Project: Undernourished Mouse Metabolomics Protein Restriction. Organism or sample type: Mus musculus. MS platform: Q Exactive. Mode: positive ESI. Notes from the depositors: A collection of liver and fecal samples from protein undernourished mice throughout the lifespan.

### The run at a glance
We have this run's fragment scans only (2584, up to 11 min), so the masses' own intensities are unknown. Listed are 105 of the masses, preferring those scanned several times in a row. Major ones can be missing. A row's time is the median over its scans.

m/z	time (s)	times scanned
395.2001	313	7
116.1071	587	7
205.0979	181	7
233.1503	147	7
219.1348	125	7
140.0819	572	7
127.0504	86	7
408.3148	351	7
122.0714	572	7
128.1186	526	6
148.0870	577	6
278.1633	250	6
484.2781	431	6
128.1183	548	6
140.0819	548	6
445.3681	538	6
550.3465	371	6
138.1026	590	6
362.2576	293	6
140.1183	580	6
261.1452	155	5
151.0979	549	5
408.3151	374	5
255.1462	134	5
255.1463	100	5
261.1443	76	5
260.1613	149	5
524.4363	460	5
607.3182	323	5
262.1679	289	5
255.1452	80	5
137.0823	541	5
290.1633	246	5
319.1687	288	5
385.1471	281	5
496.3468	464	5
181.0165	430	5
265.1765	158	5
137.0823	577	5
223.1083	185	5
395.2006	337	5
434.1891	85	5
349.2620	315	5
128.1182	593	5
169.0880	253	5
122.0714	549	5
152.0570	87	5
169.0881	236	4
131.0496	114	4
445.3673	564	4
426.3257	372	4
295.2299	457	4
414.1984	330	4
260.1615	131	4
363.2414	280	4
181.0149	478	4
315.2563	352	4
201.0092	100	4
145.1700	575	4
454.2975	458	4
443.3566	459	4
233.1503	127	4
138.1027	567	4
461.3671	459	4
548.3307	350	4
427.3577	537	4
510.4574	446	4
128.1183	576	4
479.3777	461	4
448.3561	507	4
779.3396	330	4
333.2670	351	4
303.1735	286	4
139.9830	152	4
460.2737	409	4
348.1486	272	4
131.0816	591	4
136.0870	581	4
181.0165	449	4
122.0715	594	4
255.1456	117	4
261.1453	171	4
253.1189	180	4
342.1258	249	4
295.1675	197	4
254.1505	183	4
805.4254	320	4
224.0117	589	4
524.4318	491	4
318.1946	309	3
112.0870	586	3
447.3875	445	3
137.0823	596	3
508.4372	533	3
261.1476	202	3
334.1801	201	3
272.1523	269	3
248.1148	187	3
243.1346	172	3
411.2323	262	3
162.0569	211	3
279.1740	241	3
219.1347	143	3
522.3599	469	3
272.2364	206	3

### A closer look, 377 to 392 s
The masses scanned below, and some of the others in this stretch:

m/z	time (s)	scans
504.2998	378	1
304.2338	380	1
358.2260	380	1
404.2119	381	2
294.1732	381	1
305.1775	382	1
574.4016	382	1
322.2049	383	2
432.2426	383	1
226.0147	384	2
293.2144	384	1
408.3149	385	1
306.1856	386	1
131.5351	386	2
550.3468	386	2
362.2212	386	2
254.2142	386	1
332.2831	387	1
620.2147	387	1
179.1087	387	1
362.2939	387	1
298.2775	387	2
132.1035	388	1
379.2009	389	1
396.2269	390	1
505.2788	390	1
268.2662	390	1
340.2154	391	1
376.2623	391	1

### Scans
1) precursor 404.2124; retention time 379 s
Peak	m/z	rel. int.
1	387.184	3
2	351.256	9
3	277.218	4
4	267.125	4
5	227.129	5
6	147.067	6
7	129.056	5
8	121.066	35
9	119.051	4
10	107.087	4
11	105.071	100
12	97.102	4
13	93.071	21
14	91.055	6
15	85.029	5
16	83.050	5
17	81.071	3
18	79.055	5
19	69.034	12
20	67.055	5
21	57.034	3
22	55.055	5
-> Tentatively Prazobind, COc1cc2nc(N3CCN(C(=O)C4=CC5C=CC4CC5)CC3)nc(N)c2cc1OC or a related isomer (C23H27N5O3, [M+H-H2O]+). A better scan would help confirm this. Confidence 0.66.
Chance of each structure for C23H27N5O3 [M+H-H2O]+:
- Prazobind, COc1cc2nc(N3CCN(C(=O)C4=CC5C=CC4CC5)CC3)nc(N)c2cc1OC: 0.30
- something else: 0.70
Peak assignments:
- m/z 267.125 C15H15N4O+
- m/z 227.129 C13H15N4+
- m/z 147.067 C7H7N4+
- m/z 121.066 C8H9O+
- m/z 105.071 C8H9+
- m/z 97.102 C7H13+
- m/z 93.071 C7H9+
- m/z 91.055 C7H7+
- m/z 85.029 C4H5O2+
- m/z 83.050 C5H7O+
- m/z 79.055 C6H7+
- m/z 69.034 C4H5O+
- m/z 67.055 C5H7+
- m/z 55.055 C4H7+

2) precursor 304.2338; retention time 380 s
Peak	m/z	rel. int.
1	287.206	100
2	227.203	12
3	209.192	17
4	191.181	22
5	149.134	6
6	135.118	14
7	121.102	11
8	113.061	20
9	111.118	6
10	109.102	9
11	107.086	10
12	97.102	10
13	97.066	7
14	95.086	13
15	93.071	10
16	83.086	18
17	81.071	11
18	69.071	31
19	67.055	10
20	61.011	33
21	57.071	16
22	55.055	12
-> Best ion formula, uncertain: C16H34NO2S+. A better scan would help confirm this. Confidence 0.76.
Peak assignments:
- m/z 287.206 C16H31O2S+ (loss of NH3)
- m/z 227.203 C14H27O2+ (loss of C2H7NS)
- m/z 209.192 C14H25O+
- m/z 191.181 C14H23+
- m/z 149.134 C11H17+
- m/z 135.118 C10H15+
- m/z 121.102 C9H13+
- m/z 113.061 C6H9O2+
- m/z 111.118 C8H15+
- m/z 109.102 C8H13+
- m/z 107.086 C8H11+
- m/z 97.102 C7H13+
- m/z 97.066 C6H9O+
- m/z 95.086 C7H11+
- m/z 93.071 C7H9+
- m/z 83.086 C6H11+
- m/z 81.071 C6H9+
- m/z 69.071 C5H9+
- m/z 67.055 C5H7+
- m/z 61.011 C2H5S+
- m/z 57.071 C4H9+
- m/z 55.055 C4H7+

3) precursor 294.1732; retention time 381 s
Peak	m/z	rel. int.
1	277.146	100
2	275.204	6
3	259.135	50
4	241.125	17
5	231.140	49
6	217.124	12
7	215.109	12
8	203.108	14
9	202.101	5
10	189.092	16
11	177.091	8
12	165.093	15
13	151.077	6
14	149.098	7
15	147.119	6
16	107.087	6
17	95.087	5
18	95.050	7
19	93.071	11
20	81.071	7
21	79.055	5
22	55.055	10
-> C16H24NO4+; most likely C16H20O4 as [M+NH4]+. No structure assigned. A better scan would help confirm this. Confidence 0.79.
Chance of each structure for C16H20O4 [M+NH4]+:
- CC1=C(C)C(=O)C(CCC2(C)CCC(=O)O2)=C(C)C1=O: 0.19
- something else: 0.81
Peak assignments:
- m/z 277.146 C16H21O4+ (loss of NH3)
- m/z 259.135 C16H19O3+ (loss of H2O + NH3)
- m/z 241.125 C16H17O2+ (loss of 2 H2O + NH3)
- m/z 231.140 C15H19O2+ (loss of CH5NO2)
- m/z 217.124 C14H17O2+ (loss of C2H7NO2)
- m/z 215.109 C14H15O2+
- m/z 203.108 C13H15O2+ (loss of C3H9NO2)
- m/z 189.092 C12H13O2+
- m/z 177.091 C11H13O2+
- m/z 165.093 C10H13O2+
- m/z 151.077 C9H11O2+
- m/z 149.098 C10H13O+
- m/z 147.119 C11H15+
- m/z 107.087 C8H11+
- m/z 95.087 C7H11+
- m/z 95.050 C6H7O+
- m/z 93.071 C7H9+
- m/z 81.071 C6H9+
- m/z 79.055 C6H7+
- m/z 55.055 C4H7+

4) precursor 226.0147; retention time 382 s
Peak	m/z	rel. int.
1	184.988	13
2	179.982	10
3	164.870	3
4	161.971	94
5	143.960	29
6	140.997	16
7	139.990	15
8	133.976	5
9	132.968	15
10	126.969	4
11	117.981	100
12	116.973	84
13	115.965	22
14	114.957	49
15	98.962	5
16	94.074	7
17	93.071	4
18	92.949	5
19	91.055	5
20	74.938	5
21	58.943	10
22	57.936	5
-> Reads as inorganic or metal-containing ion. Confidence 0.80.

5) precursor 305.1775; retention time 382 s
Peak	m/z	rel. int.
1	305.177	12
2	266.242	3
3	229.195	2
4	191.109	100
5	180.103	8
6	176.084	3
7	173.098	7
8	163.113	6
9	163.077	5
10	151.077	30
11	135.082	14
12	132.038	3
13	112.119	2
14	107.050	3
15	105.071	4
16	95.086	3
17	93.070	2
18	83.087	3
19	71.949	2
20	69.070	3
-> Best ion formula, uncertain: C18H25O4+. Confidence 0.67.
Peak assignments:
- m/z 305.177 precursor
- m/z 191.109 C12H15O2+
- m/z 173.098 C12H13O+
- m/z 163.113 C11H15O+
- m/z 163.077 C10H11O2+
- m/z 151.077 C9H11O2+
- m/z 135.082 C9H11O+

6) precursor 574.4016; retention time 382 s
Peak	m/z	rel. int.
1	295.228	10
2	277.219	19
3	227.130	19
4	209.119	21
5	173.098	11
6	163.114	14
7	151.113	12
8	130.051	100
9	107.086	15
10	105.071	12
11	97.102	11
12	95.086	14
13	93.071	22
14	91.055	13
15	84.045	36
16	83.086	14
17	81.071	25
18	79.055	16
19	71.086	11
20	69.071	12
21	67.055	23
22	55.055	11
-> Low-mass fragments fit 107.086 C8H11+, 97.102 C7H13+, 95.086 C7H11+, 93.071 C7H9+, 84.045 C4H6NO+, 83.086 C6H11+, 81.071 C6H9+, 79.055 C6H7+, 71.086 C5H11+, 69.071 C5H9+, 67.055 C5H7+, 55.055 C4H7+. Possible markers: 84.045 (glutamate or glutamine fragment). No confident formula. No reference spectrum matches.

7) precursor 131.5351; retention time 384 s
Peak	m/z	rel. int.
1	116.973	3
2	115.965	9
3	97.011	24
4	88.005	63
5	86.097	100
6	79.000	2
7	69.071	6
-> No confident formula. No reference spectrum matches.

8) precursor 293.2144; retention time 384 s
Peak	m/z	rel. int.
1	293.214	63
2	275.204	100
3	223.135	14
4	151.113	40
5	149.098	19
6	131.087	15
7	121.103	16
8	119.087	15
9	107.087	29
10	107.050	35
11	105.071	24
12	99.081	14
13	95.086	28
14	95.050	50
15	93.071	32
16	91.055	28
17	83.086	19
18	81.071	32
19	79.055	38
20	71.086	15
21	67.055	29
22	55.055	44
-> Ion formula C18H29O3+; adduct and structure open. A better scan would help confirm this. Confidence 0.97.
Peak assignments:
- m/z 293.214 precursor
- m/z 275.204 C18H27O2+ (loss of H2O)
- m/z 223.135 C13H19O3+ (loss of C5H10)
- m/z 151.113 C10H15O+
- m/z 149.098 C10H13O+
- m/z 131.087 C10H11+
- m/z 121.103 C9H13+
- m/z 119.087 C9H11+
- m/z 107.087 C8H11+
- m/z 107.050 C7H7O+
- m/z 105.071 C8H9+
- m/z 99.081 C6H11O+
- m/z 95.086 C7H11+
- m/z 95.050 C6H7O+
- m/z 93.071 C7H9+
- m/z 91.055 C7H7+
- m/z 83.086 C6H11+
- m/z 81.071 C6H9+
- m/z 79.055 C6H7+
- m/z 71.086 C5H11+
- m/z 67.055 C5H7+
- m/z 55.055 C4H7+

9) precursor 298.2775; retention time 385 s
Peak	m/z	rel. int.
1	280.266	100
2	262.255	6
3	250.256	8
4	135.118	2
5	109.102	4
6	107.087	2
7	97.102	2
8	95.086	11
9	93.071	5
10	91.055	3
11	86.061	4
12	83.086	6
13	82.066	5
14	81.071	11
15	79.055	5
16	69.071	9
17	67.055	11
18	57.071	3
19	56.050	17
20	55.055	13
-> Best ion formula, uncertain: C18H36NO2+. A better scan would help confirm this. Confidence 0.80.
Peak assignments:
- m/z 280.266 C18H34NO+ (loss of H2O)
- m/z 262.255 C18H32N+ (loss of 2 H2O)
- m/z 250.256 C17H32N+ (loss of CH4O2)
- m/z 95.086 C7H11+
- m/z 93.071 C7H9+
- m/z 83.086 C6H11+
- m/z 82.066 C5H8N+
- m/z 81.071 C6H9+
- m/z 79.055 C6H7+
- m/z 69.071 C5H9+
- m/z 67.055 C5H7+
- m/z 56.050 C3H6N+
- m/z 55.055 C4H7+

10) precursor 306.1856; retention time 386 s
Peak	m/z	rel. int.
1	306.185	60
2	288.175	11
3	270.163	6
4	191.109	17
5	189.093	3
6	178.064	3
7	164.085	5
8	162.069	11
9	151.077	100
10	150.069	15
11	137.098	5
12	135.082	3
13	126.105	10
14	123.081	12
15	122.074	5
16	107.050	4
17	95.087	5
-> Mass differences fit H2O to 288.175. Candidate ion formulas, none certain: C13H28N3O3S+ 0.75. If right, neutral C13H27N3O3S, [M+H]+. Under C13H28N3O3S+: fragments: 288.175 C13H26N3O2S+, 270.163 C13H24N3OS+, 164.085 C5H14N3OS+, 162.069 C5H12N3OS+, 151.077 C9H11O2+, 150.069 C4H12N3OS+, 137.098 C9H13O+, 123.081 C8H11O+, 122.074 C3H12N3S+, 95.087 C7H11+. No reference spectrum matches.

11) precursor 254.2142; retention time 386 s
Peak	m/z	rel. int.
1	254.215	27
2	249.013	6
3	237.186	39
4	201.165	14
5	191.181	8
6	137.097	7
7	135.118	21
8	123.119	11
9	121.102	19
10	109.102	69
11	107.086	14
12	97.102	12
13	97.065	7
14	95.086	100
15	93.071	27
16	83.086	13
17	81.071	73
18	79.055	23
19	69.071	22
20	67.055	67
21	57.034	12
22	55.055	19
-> Best ion formula, uncertain: C15H28NO2+. Possibly formed in the source. Confidence 0.54.
Peak assignments:
- m/z 237.186 C15H25O2+ (loss of NH3)
- m/z 201.165 C15H21+ (loss of 2 H2O + NH3)
- m/z 191.181 C14H23+ (loss of CH5NO2)
- m/z 137.097 C9H13O+
- m/z 135.118 C10H15+
- m/z 123.119 C9H15+
- m/z 121.102 C9H13+
- m/z 109.102 C8H13+
- m/z 107.086 C8H11+
- m/z 97.102 C7H13+
- m/z 97.065 C6H9O+
- m/z 95.086 C7H11+
- m/z 93.071 C7H9+
- m/z 83.086 C6H11+
- m/z 81.071 C6H9+
- m/z 79.055 C6H7+
- m/z 69.071 C5H9+
- m/z 67.055 C5H7+
- m/z 57.034 C3H5O+
- m/z 55.055 C4H7+

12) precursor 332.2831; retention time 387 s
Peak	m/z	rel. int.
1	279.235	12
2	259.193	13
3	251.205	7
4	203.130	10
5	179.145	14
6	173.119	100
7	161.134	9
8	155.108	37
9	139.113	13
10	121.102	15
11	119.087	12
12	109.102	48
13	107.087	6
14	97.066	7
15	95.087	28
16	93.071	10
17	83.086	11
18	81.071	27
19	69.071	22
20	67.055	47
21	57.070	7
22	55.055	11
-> C18H38NO4+; most likely C18H34O4 as [M+NH4]+. No structure assigned. Confidence 0.84. Class: Fatty Acyls.
Peak assignments:
- m/z 279.235 C18H31O2+ (loss of 2 H2O + NH3)
- m/z 259.193 C14H27O4+ (loss of C4H11N)
- m/z 203.130 C10H19O4+
- m/z 179.145 C12H19O+
- m/z 173.119 C9H17O3+
- m/z 161.134 C12H17+
- m/z 155.108 C9H15O2+
- m/z 139.113 C9H15O+
- m/z 121.102 C9H13+
- m/z 119.087 C9H11+
- m/z 109.102 C8H13+
- m/z 107.087 C8H11+
- m/z 97.066 C6H9O+
- m/z 95.087 C7H11+
- m/z 93.071 C7H9+
- m/z 83.086 C6H11+
- m/z 81.071 C6H9+
- m/z 69.071 C5H9+
- m/z 67.055 C5H7+
- m/z 57.070 C4H9+
- m/z 55.055 C4H7+

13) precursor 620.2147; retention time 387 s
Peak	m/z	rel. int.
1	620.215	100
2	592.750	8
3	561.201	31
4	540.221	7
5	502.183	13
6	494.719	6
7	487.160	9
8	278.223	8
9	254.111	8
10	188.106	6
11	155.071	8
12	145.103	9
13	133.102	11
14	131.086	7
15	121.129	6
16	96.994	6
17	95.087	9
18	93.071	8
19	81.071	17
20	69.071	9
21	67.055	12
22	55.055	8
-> Low-mass fragments fit 95.087 C7H11+, 93.071 C7H9+, 81.071 C6H9+, 69.071 C5H9+, 67.055 C5H7+, 55.055 C4H7+. Candidate ion formulas, none certain: C33H34NO11+ 0.09. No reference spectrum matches.

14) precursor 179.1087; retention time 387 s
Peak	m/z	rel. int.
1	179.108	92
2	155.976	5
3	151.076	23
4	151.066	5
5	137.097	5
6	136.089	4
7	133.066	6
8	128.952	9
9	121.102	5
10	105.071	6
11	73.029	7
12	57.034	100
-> C11H15O2+; most likely C11H14O2 as [M+H]+. No structure assigned. A better scan would help confirm this. Confidence 0.82.
Chance of each structure for C11H14O2 [M+H]+:
- 1-(4-ethoxyphenyl)propan-1-one, CCOc1ccc(C(=O)CC)cc1: 0.16
- 5-phenylvaleric acid, O=C(O)CCCCc1ccccc1: 0.04
- something else: 0.80
Peak assignments:
- m/z 179.108 precursor
- m/z 151.076 C9H11O2+ (loss of C2H4)
- m/z 137.097 C9H13O+ (loss of C2H2O)
- m/z 133.066 C9H9O+ (loss of C2H6O)
- m/z 121.102 C9H13+ (loss of C2H2O2)
- m/z 105.071 C8H9+ (loss of C3H6O2)
- m/z 73.029 C3H5O2+
- m/z 57.034 C3H5O+

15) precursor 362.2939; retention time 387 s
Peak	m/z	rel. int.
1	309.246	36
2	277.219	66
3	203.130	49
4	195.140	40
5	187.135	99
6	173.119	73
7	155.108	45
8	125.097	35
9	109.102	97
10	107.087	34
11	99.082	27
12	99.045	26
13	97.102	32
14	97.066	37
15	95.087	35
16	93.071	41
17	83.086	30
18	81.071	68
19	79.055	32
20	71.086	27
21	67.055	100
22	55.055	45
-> C19H40NO5+; most likely C19H36O5 as [M+NH4]+. No structure assigned. Confidence 0.90. Class: Fatty Acyls. A better scan would help confirm this.
Peak assignments:
- m/z 309.246 C19H33O3+ (loss of 2 H2O + NH3)
- m/z 277.219 C18H29O2+
- m/z 203.130 C10H19O4+
- m/z 195.140 C12H19O2+
- m/z 187.135 C10H19O3+
- m/z 173.119 C9H17O3+
- m/z 155.108 C9H15O2+
- m/z 125.097 C8H13O+
- m/z 109.102 C8H13+
- m/z 107.087 C8H11+
- m/z 99.082 C6H11O+
- m/z 99.045 C5H7O2+
- m/z 97.102 C7H13+
- m/z 97.066 C6H9O+
- m/z 95.087 C7H11+
- m/z 93.071 C7H9+
- m/z 83.086 C6H11+
- m/z 81.071 C6H9+
- m/z 79.055 C6H7+
- m/z 71.086 C5H11+
- m/z 67.055 C5H7+
- m/z 55.055 C4H7+

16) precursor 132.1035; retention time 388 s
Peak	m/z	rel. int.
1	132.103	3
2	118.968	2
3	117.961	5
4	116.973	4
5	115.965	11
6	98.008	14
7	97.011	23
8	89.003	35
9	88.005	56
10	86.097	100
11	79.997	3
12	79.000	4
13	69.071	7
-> Ion formula C6H14NO2+; adduct and structure open. A better scan would help confirm this. Some main peaks are unassigned, so the spectrum may be mixed.

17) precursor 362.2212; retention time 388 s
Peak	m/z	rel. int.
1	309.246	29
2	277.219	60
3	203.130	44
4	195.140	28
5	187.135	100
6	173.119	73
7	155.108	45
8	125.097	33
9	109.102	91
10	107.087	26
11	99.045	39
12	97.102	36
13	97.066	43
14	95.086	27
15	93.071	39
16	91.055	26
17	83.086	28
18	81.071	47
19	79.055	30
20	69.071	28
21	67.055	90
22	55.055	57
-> Low-mass fragments fit 109.102 C8H13+, 107.087 C8H11+, 97.102 C7H13+, 95.086 C7H11+, 93.071 C7H9+, 83.086 C6H11+, 81.071 C6H9+, 79.055 C6H7+, 69.071 C5H9+, 67.055 C5H7+, 55.055 C4H7+. Candidate ion formulas, none certain: C17H32NO7+ 0.10. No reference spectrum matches.

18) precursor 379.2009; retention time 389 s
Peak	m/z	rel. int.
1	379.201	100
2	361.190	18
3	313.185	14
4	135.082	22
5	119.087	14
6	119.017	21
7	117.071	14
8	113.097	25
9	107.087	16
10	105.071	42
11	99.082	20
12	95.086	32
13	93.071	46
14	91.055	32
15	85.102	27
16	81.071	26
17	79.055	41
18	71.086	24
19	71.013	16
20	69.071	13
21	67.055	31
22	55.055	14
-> Mass differences fit H2O to 361.190. Low-mass fragments fit 107.087 C8H11+, 95.086 C7H11+, 93.071 C7H9+, 85.102 C6H13+, 81.071 C6H9+, 79.055 C6H7+, 71.086 C5H11+, 71.013 C3H3O2+, 69.071 C5H9+, 67.055 C5H7+, 55.055 C4H7+. Candidate ion formulas, none certain: C17H31O9+ 0.44; C23H27N2O3+ 0.42. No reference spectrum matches.

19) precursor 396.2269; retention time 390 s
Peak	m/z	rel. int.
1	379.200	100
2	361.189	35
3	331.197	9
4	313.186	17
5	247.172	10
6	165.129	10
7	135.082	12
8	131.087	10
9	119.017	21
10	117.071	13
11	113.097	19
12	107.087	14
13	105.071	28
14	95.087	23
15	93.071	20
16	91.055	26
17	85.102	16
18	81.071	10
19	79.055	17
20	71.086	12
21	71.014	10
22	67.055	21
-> Mass differences fit NH3 to 379.200, H2O + NH3 to 361.189. Low-mass fragments fit 107.087 C8H11+, 95.087 C7H11+, 93.071 C7H9+, 85.102 C6H13+, 81.071 C6H9+, 79.055 C6H7+, 71.086 C5H11+, 71.014 C3H3O2+, 67.055 C5H7+. Candidate ion formulas, none certain: C23H30N3O3+ 0.42; C17H34NO9+ 0.21. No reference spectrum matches.

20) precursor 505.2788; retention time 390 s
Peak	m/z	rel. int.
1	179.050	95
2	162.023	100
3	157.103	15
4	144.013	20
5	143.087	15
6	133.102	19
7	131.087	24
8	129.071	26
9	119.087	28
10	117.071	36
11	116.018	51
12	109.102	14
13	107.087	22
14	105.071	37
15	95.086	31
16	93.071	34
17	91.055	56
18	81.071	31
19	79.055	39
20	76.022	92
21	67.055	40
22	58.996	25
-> Low-mass fragments fit 109.102 C8H13+, 107.087 C8H11+, 95.086 C7H11+, 93.071 C7H9+, 81.071 C6H9+, 79.055 C6H7+, 67.055 C5H7+. No confident formula. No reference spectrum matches.

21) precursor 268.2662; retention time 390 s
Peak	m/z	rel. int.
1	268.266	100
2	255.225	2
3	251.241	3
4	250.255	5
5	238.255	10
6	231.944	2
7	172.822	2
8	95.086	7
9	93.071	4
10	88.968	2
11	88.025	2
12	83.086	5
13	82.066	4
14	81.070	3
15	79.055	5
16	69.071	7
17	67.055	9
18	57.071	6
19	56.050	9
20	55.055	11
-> Mass differences fit NH3 to 251.241, H2O to 250.255, CH2O to 238.255. Candidate ion formulas, none certain: C17H34NO+ 0.88. Under C17H34NO+: fragment formulas: 250.255 C17H32N+, 238.255 C16H32N+, 95.086 C7H11+, 93.071 C7H9+, 83.086 C6H11+, 82.066 C5H8N+, 81.070 C6H9+, 79.055 C6H7+, 69.071 C5H9+, 67.055 C5H7+, 57.071 C4H9+, 56.050 C3H6N+, 55.055 C4H7+. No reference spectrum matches.

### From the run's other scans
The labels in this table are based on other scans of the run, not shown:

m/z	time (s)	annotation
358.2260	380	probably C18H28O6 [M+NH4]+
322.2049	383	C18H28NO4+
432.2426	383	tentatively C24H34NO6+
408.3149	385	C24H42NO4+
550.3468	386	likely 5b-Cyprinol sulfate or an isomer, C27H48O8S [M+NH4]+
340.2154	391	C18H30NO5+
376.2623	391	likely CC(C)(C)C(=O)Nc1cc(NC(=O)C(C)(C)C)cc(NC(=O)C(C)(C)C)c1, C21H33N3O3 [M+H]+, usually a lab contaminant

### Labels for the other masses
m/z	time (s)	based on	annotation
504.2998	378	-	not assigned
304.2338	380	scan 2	tentatively C16H34NO2S+
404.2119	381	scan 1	tentatively Prazobind or an isomer, C23H27N5O3 [M+H-H2O]+
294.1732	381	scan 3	probably C16H20O4 [M+NH4]+
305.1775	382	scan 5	tentatively C18H25O4+
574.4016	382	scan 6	not assigned
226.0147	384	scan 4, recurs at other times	probably an inorganic or metal-containing ion (perhaps background, or a peak's tail)
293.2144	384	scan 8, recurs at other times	probably C18H29O3+ (perhaps background, or a peak's tail)
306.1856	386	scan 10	not assigned
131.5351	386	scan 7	not assigned
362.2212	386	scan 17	not assigned
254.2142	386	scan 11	tentatively C15H28NO2+
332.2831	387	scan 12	probably C18H34O4 [M+NH4]+
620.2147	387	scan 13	not assigned
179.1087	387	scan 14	probably C11H14O2 [M+H]+
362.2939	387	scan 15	probably C19H36O5 [M+NH4]+
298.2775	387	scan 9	tentatively C18H36NO2+
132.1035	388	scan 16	probably C6H14NO2+ (the spectrum may be mixed)
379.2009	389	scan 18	not assigned
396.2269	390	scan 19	not assigned
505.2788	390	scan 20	not assigned
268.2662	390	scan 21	not assigned